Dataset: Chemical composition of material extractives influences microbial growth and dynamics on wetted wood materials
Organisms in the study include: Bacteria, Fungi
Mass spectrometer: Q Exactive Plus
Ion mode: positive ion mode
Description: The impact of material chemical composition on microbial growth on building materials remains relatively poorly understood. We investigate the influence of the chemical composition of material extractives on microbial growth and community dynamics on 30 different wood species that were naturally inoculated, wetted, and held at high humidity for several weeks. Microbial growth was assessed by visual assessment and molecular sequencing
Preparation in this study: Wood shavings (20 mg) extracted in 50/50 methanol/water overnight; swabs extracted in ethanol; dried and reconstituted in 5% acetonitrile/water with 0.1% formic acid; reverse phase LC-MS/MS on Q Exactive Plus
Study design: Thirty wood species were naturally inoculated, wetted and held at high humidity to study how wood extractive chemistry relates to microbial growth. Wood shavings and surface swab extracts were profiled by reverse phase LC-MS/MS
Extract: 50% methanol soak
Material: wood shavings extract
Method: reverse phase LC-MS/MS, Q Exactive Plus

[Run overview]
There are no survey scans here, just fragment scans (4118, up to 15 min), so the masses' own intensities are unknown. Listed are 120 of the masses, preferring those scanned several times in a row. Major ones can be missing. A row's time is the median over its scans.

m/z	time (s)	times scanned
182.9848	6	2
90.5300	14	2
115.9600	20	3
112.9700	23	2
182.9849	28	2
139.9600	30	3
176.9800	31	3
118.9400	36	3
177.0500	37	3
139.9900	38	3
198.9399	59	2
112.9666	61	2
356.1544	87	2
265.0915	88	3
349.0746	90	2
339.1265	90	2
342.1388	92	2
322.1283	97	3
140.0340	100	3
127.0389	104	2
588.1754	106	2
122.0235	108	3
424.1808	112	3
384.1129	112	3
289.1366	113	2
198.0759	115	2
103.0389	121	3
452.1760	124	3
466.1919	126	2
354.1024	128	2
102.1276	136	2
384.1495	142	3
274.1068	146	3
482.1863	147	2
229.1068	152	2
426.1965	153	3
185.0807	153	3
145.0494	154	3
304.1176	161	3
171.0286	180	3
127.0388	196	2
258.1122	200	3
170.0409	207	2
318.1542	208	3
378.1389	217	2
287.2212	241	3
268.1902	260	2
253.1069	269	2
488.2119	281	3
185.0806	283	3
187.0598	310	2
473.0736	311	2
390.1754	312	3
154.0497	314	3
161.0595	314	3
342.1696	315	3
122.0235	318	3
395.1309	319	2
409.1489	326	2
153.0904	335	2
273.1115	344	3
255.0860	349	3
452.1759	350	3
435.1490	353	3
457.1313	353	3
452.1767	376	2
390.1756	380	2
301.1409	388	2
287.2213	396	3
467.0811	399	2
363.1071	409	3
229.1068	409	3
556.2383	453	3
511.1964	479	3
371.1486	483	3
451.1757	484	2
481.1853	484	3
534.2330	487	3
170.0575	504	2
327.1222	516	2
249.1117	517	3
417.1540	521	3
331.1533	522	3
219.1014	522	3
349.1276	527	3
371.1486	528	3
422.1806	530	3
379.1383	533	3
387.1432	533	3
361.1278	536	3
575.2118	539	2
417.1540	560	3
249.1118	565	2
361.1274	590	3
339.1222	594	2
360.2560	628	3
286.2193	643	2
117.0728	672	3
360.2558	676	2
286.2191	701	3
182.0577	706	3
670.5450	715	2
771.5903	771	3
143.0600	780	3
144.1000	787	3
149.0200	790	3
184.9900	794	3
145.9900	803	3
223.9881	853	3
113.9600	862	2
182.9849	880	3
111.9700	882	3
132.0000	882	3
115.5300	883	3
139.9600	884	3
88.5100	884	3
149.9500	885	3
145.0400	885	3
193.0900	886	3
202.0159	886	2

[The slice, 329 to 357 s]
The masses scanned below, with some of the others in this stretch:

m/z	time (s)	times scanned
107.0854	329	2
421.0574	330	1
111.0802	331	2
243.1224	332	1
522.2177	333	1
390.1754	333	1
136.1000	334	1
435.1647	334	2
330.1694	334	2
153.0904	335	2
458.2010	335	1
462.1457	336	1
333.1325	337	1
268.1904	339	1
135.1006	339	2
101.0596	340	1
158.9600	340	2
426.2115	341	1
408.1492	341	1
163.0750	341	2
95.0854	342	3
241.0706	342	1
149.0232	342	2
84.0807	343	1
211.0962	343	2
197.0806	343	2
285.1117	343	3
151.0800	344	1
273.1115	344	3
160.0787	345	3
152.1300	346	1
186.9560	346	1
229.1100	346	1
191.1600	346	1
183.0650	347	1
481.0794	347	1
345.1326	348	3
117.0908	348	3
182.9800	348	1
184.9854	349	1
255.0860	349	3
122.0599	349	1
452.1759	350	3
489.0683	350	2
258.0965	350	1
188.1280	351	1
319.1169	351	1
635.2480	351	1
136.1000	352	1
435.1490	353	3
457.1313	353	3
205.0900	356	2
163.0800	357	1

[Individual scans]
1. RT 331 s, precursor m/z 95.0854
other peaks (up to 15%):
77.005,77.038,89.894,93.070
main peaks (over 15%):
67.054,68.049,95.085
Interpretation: Ion formula C7H11+; adduct and structure open. This scan alone may not settle the call. Estimated probability 0.98.
Peak formulas, by exact mass:
m/z 95.085 C7H11+ precursor
m/z 67.054 C5H7+

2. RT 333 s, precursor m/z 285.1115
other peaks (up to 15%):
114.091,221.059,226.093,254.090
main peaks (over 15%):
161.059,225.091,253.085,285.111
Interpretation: Ion formula C17H17O4+; adduct and structure open. Estimated probability 1.00.
Peak formulas, by exact mass:
m/z 285.111 C17H17O4+ precursor
m/z 253.085 C16H13O3+
m/z 225.091 C15H13O2+
m/z 221.059 C15H9O2+
m/z 161.059 C10H9O2+

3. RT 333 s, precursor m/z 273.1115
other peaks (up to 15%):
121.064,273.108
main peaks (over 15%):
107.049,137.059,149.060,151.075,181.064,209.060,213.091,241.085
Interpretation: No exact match. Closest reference: Rhapontigenin, COc1ccc(C=Cc2cc(O)cc(O)c2)cc1O ([M+H]+ 259.0965), shifted by +14.0157 (+CH2). Ion C16H17O4+, neutral C16H16O4. Treat the relationship as a lead only.
Peak formulas, by exact mass:
m/z 241.085 C15H13O3+
m/z 213.091 C14H13O2+
m/z 209.060 C14H9O2+
m/z 181.064 C13H9O+
m/z 151.075 C9H11O2+
m/z 149.060 C9H9O2+
m/z 137.059 C8H9O2+
m/z 121.064 C8H9O+
m/z 107.049 C7H7O+

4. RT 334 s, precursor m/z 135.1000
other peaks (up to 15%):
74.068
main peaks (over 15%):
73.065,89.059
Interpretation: Likely formula C6H14O3 ([M+H]+, ion C6H15O3+). Estimated probability 0.85.
Peak formulas, by exact mass:
m/z 89.059 C4H9O2+
m/z 73.065 C4H9O+
Candidates for C6H14O3 [M+H]+, with the chance of each:
2-(2-Ethoxyethoxy)ethanol, CCOCCOCCO (22%)
something else (78%)

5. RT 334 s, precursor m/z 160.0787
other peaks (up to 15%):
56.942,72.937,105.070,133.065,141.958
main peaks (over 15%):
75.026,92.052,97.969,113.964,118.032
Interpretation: Mass differences fit C3H6 to 118.032. Formula: undetermined. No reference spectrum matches.

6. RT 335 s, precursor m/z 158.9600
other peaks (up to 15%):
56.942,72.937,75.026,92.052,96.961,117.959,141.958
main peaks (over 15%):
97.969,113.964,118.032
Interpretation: Likely inorganic or metal-containing ion. Estimated probability 0.80.

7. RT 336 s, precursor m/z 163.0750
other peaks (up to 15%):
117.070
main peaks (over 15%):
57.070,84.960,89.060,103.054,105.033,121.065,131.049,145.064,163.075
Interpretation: Ion formula C10H11O2+; adduct and structure open. Estimated probability 1.00.
Peak formulas, by exact mass:
m/z 163.075 C10H11O2+ precursor
m/z 145.064 C10H9O+
m/z 131.049 C9H7O+
m/z 121.065 C8H9O+
m/z 117.070 C9H9+
m/z 105.033 C7H5O+
m/z 103.054 C8H7+

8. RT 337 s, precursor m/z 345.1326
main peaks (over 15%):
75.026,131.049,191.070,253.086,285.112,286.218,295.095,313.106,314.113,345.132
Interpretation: Tentative composition C19H21O6+. Estimated probability 0.75.
Peak formulas, by exact mass:
m/z 345.132 C19H21O6+ precursor
m/z 313.106 C18H17O5+
m/z 295.095 C18H15O4+
m/z 285.112 C17H17O4+
m/z 253.086 C16H13O3+
m/z 191.070 C11H11O3+
m/z 131.049 C9H7O+

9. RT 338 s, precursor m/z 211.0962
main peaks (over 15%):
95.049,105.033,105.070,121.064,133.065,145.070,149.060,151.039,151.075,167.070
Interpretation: Ion formula C11H15O4+; adduct and structure open. Estimated probability 1.00.
Peak formulas, by exact mass:
m/z 167.070 C9H11O3+
m/z 151.075 C9H11O2+
m/z 151.039 C8H7O3+
m/z 149.060 C9H9O2+
m/z 133.065 C9H9O+
m/z 121.064 C8H9O+
m/z 105.070 C8H9+
m/z 105.033 C7H5O+
m/z 95.049 C6H7O+

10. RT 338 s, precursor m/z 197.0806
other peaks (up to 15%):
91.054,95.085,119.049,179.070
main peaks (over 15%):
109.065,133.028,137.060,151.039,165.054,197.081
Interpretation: Level 3: related to the [M+H]+ ion of 1-(2,4-dihydroxy-5-methylphenyl)-2-(4-methylphenoxy)ethanone, Cc1ccc(OCC(=O)c2cc(C)c(O)cc2O)cc1, with -C6H4 (-76.0313 Da). So [M+H]+ of C10H12O4. Treat the relationship as a lead only.
Peak formulas, by exact mass:
m/z 197.081 C10H13O4+ precursor
m/z 179.070 C10H11O3+
m/z 165.054 C9H9O3+
m/z 151.039 C8H7O3+
m/z 137.060 C8H9O2+
m/z 119.049 C8H7O+
m/z 109.065 C7H9O+
m/z 91.054 C7H7+

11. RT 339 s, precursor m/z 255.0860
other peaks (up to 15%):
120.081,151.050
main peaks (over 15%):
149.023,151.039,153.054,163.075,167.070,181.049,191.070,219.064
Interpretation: Likely formula C12H14O6 ([M+H]+, ion C12H15O6+). Estimated probability 0.93.
Peak formulas, by exact mass:
m/z 219.064 C12H11O4+
m/z 191.070 C11H11O3+
m/z 181.049 C9H9O4+
m/z 167.070 C9H11O3+
m/z 163.075 C10H11O2+
m/z 153.054 C8H9O3+
m/z 151.039 C8H7O3+
m/z 149.023 C8H5O3+

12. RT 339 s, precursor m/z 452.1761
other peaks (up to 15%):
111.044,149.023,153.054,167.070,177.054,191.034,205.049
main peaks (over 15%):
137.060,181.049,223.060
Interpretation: Likely formula C18H26O12 ([M+NH4]+, ion C18H30NO12+). Estimated probability 0.99. Likely class: Prenol lipids.
Peak formulas, by exact mass:
m/z 223.060 C11H11O5+
m/z 205.049 C11H9O4+
m/z 191.034 C10H7O4+
m/z 181.049 C9H9O4+
m/z 177.054 C10H9O3+
m/z 167.070 C9H11O3+
m/z 153.054 C8H9O3+
m/z 149.023 C8H5O3+
m/z 137.060 C8H9O2+
m/z 111.044 C6H7O2+
Candidates for C18H26O12 [M+NH4]+, with the chance of each:
COC(=O)CC1C(C(=O)OC)=COC(OC2OC(CO)C(O)C(O)C2O)C1=CCO (35%)
something else (65%)

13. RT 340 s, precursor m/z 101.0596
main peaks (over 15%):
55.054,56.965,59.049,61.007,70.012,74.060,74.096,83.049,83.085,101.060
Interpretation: Ion formula C5H9O2+; adduct and structure open. May be an in-source fragment. Estimated probability 1.00.
Peak formulas, by exact mass:
m/z 101.060 C5H9O2+ precursor
m/z 83.049 C5H7O+
m/z 59.049 C3H7O+
m/z 55.054 C4H7+

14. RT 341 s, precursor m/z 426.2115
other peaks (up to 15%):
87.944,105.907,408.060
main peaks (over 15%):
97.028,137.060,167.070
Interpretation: Ion formula C21H32NO8+; adduct and structure open. Estimated probability 0.99.
Peak formulas, by exact mass:
m/z 167.070 C9H11O3+
m/z 137.060 C8H9O2+
m/z 97.028 C5H5O2+

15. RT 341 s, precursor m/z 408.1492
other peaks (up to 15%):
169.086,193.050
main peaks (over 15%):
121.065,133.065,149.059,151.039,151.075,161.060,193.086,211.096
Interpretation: Likely formula C16H22O11 ([M+NH4]+, ion C16H26NO11+). Estimated probability 0.99.
Peak formulas, by exact mass:
m/z 211.096 C11H15O4+
m/z 193.086 C11H13O3+
m/z 193.050 C10H9O4+
m/z 169.086 C9H13O3+
m/z 161.060 C10H9O2+
m/z 151.075 C9H11O2+
m/z 151.039 C8H7O3+
m/z 149.059 C9H9O2+
m/z 133.065 C9H9O+
m/z 121.065 C8H9O+
Candidates for C16H22O11 [M+NH4]+, with the chance of each:
Secologanoside 7-methyl ester, C=CC1C(OC2OC(CO)C(O)C(O)C2O)OC=C(C(=O)O)C1CC(=O)O (14%)
something else (86%)

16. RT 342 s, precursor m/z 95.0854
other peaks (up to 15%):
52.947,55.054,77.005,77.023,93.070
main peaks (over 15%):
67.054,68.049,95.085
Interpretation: Ion formula C7H11+; adduct and structure open. May be an in-source fragment. Estimated probability 0.99.
Peak formulas, by exact mass:
m/z 95.085 C7H11+ precursor
m/z 67.054 C5H7+
m/z 55.054 C4H7+

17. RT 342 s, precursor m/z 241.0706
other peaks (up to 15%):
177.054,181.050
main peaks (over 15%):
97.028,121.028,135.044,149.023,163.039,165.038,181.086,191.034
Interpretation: Likely formula C11H12O6 ([M+H]+, ion C11H13O6+). Estimated probability 0.90.
Peak formulas, by exact mass:
m/z 191.034 C10H7O4+
m/z 181.050 C9H9O4+
m/z 177.054 C10H9O3+
m/z 165.038 C5H9O6+
m/z 163.039 C9H7O3+
m/z 149.023 C8H5O3+
m/z 135.044 C8H7O2+
m/z 121.028 C7H5O2+
m/z 97.028 C5H5O2+

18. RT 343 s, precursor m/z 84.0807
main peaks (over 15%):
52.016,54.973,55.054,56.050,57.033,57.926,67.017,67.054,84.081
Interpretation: Ion formula C5H10N+; adduct and structure open.

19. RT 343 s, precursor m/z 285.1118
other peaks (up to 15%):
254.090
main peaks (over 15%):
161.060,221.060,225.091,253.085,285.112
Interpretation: Ion formula C17H17O4+; adduct and structure open. Estimated probability 1.00.
Peak formulas, by exact mass:
m/z 285.112 C17H17O4+ precursor
m/z 253.085 C16H13O3+
m/z 225.091 C15H13O2+
m/z 221.060 C15H9O2+
m/z 161.060 C10H9O2+

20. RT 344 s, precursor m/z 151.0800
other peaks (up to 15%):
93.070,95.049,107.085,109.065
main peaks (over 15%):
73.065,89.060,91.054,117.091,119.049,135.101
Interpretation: By mass alone: 117.091 C6H13O2+, 89.060 C4H9O2+, 73.065 C4H9O+. Formula: undetermined. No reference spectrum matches.

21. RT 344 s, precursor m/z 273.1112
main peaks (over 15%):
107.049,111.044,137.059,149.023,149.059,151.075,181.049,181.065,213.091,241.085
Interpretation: Ion formula C16H17O4+; adduct and structure open. Estimated probability 1.00.
Peak formulas, by exact mass:
m/z 241.085 C15H13O3+
m/z 213.091 C14H13O2+
m/z 181.065 C13H9O+
m/z 181.049 C9H9O4+
m/z 151.075 C9H11O2+
m/z 149.059 C9H9O2+
m/z 149.023 C8H5O3+
m/z 137.059 C8H9O2+
m/z 111.044 C6H7O2+
m/z 107.049 C7H7O+

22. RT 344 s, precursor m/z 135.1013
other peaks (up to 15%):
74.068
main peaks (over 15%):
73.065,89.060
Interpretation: Ion formula C6H15O3+; adduct and structure open. Estimated probability 1.00.
Peak formulas, by exact mass:
m/z 89.060 C4H9O2+
m/z 73.065 C4H9O+

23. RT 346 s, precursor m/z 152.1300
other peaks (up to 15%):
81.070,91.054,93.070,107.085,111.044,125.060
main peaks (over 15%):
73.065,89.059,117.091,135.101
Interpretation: By mass alone: 107.085 C8H11+, 93.070 C7H9+, 81.070 C6H9+. Formula: undetermined. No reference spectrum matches.

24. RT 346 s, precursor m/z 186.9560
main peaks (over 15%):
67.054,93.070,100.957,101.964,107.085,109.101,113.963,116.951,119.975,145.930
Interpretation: Likely inorganic or metal-containing ion. Estimated probability 0.80.

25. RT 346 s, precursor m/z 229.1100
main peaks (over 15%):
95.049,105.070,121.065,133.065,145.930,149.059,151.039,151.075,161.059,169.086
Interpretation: By mass alone: 121.065 C8H9O+, 105.070 C8H9+, 95.049 C6H7O+. Formula: undetermined. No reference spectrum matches.

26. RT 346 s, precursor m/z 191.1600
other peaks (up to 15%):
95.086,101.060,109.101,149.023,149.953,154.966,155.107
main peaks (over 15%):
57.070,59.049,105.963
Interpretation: Formula: undetermined. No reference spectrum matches.

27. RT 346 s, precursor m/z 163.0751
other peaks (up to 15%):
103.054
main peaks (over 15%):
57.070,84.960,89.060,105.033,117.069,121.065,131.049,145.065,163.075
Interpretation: Ion formula C10H11O2+; adduct and structure open. Estimated probability 1.00.
Peak formulas, by exact mass:
m/z 163.075 C10H11O2+ precursor
m/z 145.065 C10H9O+
m/z 131.049 C9H7O+
m/z 121.065 C8H9O+
m/z 117.069 C9H9+
m/z 105.033 C7H5O+
m/z 103.054 C8H7+

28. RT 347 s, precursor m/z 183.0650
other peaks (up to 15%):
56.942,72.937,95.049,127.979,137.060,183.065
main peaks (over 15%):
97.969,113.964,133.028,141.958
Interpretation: Likely formula C9H10O4 ([M+H]+, ion C9H11O4+). Some main peaks are unassigned, so the spectrum may be mixed.

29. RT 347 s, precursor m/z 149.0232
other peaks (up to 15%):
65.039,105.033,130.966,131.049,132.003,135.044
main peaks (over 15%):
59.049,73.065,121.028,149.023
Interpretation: Tentative composition C8H5O3+. This scan alone may not settle the call.

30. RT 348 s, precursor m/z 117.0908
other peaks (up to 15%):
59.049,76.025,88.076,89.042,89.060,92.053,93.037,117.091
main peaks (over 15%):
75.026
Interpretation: Ion formula C6H13O2+; adduct and structure open. This scan alone may not settle the call. Some main peaks are unassigned, so the spectrum may be mixed.

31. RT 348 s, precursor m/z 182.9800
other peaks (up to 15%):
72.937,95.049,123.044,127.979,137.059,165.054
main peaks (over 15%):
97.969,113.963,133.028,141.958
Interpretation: Likely inorganic or metal-containing ion. Estimated probability 0.80.

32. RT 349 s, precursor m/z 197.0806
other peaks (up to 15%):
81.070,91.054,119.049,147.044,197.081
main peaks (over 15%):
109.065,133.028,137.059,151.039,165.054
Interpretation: Ion formula C10H13O4+; adduct and structure open. Estimated probability 1.00.
Peak formulas, by exact mass:
m/z 197.081 C10H13O4+ precursor
m/z 165.054 C9H9O3+
m/z 151.039 C8H7O3+
m/z 147.044 C9H7O2+
m/z 137.059 C8H9O2+
m/z 133.028 C8H5O2+
m/z 119.049 C8H7O+
m/z 109.065 C7H9O+
m/z 91.054 C7H7+
m/z 81.070 C6H9+

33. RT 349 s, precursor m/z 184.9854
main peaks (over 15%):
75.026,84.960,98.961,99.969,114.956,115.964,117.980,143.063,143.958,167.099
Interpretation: Likely inorganic or metal-containing ion. Estimated probability 0.80.

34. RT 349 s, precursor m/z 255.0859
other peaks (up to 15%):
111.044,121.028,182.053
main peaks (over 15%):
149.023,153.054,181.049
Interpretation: Likely formula C12H14O6 ([M+H]+, ion C12H15O6+). Estimated probability 0.89.
Peak formulas, by exact mass:
m/z 181.049 C9H9O4+
m/z 153.054 C8H9O3+
m/z 149.023 C8H5O3+
m/z 121.028 C7H5O2+
m/z 111.044 C6H7O2+

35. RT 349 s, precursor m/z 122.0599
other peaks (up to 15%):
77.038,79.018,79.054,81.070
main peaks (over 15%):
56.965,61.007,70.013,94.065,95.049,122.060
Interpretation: Ion formula C7H8NO+; adduct and structure open. Estimated probability 0.98.
Peak formulas, by exact mass:
m/z 122.060 C7H8NO+ precursor
m/z 95.049 C6H7O+
m/z 94.065 C6H8N+
m/z 79.054 C6H7+
m/z 79.018 C5H3O+
m/z 77.038 C6H5+
Candidates for C7H7NO [M+H]+, with the chance of each:
4-Aminobenzaldehyde, Nc1ccc(C=O)cc1 (20%)
Formanilide, O=CNc1ccccc1 (3%)
something else (77%)

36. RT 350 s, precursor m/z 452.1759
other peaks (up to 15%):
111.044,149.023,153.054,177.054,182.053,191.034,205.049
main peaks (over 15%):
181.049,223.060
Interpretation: Likely formula C18H26O12 ([M+NH4]+, ion C18H30NO12+). Estimated probability 1.00.
Peak formulas, by exact mass:
m/z 223.060 C11H11O5+
m/z 205.049 C11H9O4+
m/z 191.034 C10H7O4+
m/z 181.049 C9H9O4+
m/z 177.054 C10H9O3+
m/z 153.054 C8H9O3+
m/z 149.023 C8H5O3+
m/z 111.044 C6H7O2+
Candidates for C18H26O12 [M+NH4]+, with the chance of each:
COC(=O)CC1C(C(=O)OC)=COC(OC2OC(CO)C(O)C(O)C2O)C1=CCO (35%)
something else (65%)

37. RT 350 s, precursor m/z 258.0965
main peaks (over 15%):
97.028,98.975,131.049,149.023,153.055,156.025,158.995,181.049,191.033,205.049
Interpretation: By mass alone: 153.055 C8H9O3+, 97.028 C5H5O2+. Formula: undetermined. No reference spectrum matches.

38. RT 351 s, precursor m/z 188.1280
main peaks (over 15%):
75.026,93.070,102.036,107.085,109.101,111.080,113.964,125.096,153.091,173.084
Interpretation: Ion formula C9H18NO3+; adduct and structure open. Estimated probability 0.99.
Peak formulas, by exact mass:
m/z 153.091 C9H13O2+
m/z 125.096 C8H13O+
m/z 111.080 C7H11O+
m/z 109.101 C8H13+
m/z 107.085 C8H11+
m/z 93.070 C7H9+

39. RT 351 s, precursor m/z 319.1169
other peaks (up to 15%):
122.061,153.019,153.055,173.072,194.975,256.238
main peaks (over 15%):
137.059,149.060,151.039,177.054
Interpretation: Likely formula C17H18O6 ([M+H]+, ion C17H19O6+). Estimated probability 0.96.
Peak formulas, by exact mass:
m/z 177.054 C10H9O3+
m/z 153.055 C8H9O3+
m/z 151.039 C8H7O3+
m/z 149.060 C9H9O2+
m/z 137.059 C8H9O2+

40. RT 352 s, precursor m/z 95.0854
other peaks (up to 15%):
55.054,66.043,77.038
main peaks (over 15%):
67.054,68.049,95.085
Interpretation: Ion formula C7H11+; adduct and structure open. May be an in-source fragment. Estimated probability 0.99.
Peak formulas, by exact mass:
m/z 95.085 C7H11+ precursor
m/z 67.054 C5H7+
m/z 55.054 C4H7+

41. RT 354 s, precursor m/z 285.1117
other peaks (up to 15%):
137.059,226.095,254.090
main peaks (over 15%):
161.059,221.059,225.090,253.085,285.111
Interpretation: Ion formula C17H17O4+; adduct and structure open. Estimated probability 1.00.
Peak formulas, by exact mass:
m/z 285.111 C17H17O4+ precursor
m/z 253.085 C16H13O3+
m/z 225.090 C15H13O2+
m/z 221.059 C15H9O2+
m/z 161.059 C10H9O2+
m/z 137.059 C8H9O2+

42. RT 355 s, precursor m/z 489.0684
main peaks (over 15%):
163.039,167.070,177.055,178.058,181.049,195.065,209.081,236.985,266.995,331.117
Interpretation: By mass alone: 167.070 C9H11O3+. Candidate ion formulas, none certain: C19H21O13S+, score 0.45. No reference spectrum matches.

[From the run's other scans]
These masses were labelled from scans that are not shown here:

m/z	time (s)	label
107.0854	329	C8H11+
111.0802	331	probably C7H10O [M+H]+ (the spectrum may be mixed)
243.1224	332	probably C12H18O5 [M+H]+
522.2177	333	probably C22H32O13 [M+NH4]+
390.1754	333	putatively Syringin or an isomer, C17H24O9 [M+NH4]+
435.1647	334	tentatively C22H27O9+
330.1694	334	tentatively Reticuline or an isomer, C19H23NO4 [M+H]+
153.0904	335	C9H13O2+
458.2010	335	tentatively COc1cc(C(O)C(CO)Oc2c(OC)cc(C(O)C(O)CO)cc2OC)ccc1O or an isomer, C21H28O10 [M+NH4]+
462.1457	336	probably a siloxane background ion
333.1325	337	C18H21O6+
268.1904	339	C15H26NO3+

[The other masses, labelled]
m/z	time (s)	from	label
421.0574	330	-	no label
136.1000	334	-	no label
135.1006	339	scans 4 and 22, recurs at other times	probably C6H14O3 [M+H]+ (perhaps background, or a peak's tail)
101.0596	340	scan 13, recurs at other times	C5H9O2+ (perhaps background, or a peak's tail)
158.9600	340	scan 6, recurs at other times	probably an inorganic or metal-containing ion (perhaps background, or a peak's tail)
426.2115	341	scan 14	C21H32NO8+
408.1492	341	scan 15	probably C16H22O11 [M+NH4]+
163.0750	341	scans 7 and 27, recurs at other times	C10H11O2+ (perhaps background, or a peak's tail)
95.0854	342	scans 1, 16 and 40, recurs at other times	probably C7H11+ (perhaps background, or a peak's tail)
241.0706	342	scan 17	probably C11H12O6 [M+H]+
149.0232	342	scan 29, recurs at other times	tentatively C8H5O3+ (perhaps background, or a peak's tail)
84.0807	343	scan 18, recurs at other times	probably C5H10N+ (perhaps background, or a peak's tail)
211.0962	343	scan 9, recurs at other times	C11H15O4+ (perhaps background, or a peak's tail)
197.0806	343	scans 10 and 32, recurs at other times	probably C10H12O4 [M+H]+ (perhaps background, or a peak's tail)
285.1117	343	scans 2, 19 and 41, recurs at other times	C17H17O4+ (perhaps background, or a peak's tail)
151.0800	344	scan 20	no label
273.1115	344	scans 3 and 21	probably C16H16O4 [M+H]+
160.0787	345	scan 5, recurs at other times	no label (perhaps background, or a peak's tail)
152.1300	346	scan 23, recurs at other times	no label (perhaps background, or a peak's tail)
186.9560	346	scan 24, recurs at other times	probably an inorganic or metal-containing ion (perhaps background, or a peak's tail)
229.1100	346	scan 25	no label
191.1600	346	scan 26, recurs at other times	no label (perhaps background, or a peak's tail)
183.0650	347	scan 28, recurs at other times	probably C9H10O4 [M+H]+ (the spectrum may be mixed) (perhaps background, or a peak's tail)
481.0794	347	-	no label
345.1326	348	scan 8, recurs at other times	tentatively C19H21O6+ (perhaps background, or a peak's tail)
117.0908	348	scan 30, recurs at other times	probably C6H13O2+ (the spectrum may be mixed) (perhaps background, or a peak's tail)
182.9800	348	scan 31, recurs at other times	probably an inorganic or metal-containing ion (perhaps background, or a peak's tail)
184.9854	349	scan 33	probably an inorganic or metal-containing ion
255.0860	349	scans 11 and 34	probably C12H14O6 [M+H]+
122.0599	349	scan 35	C7H8NO+
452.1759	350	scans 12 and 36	probably C18H26O12 [M+NH4]+
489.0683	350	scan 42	no label
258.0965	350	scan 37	no label
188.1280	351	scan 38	C9H18NO3+
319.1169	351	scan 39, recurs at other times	probably C17H18O6 [M+H]+ (perhaps background, or a peak's tail)
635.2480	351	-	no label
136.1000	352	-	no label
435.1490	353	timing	probably [M+H]+ of the molecule that gives 452.1759 (C18H26O12)
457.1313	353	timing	probably [M+Na]+ of the molecule that gives 452.1759 (C18H26O12)
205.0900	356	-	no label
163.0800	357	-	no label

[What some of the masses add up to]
- At 350 s, 3 masses probably come from one molecule, C18H26O12: 452.1759 [M+NH4]+, 435.1490 [M+H]+ and 457.1313 [M+Na]+.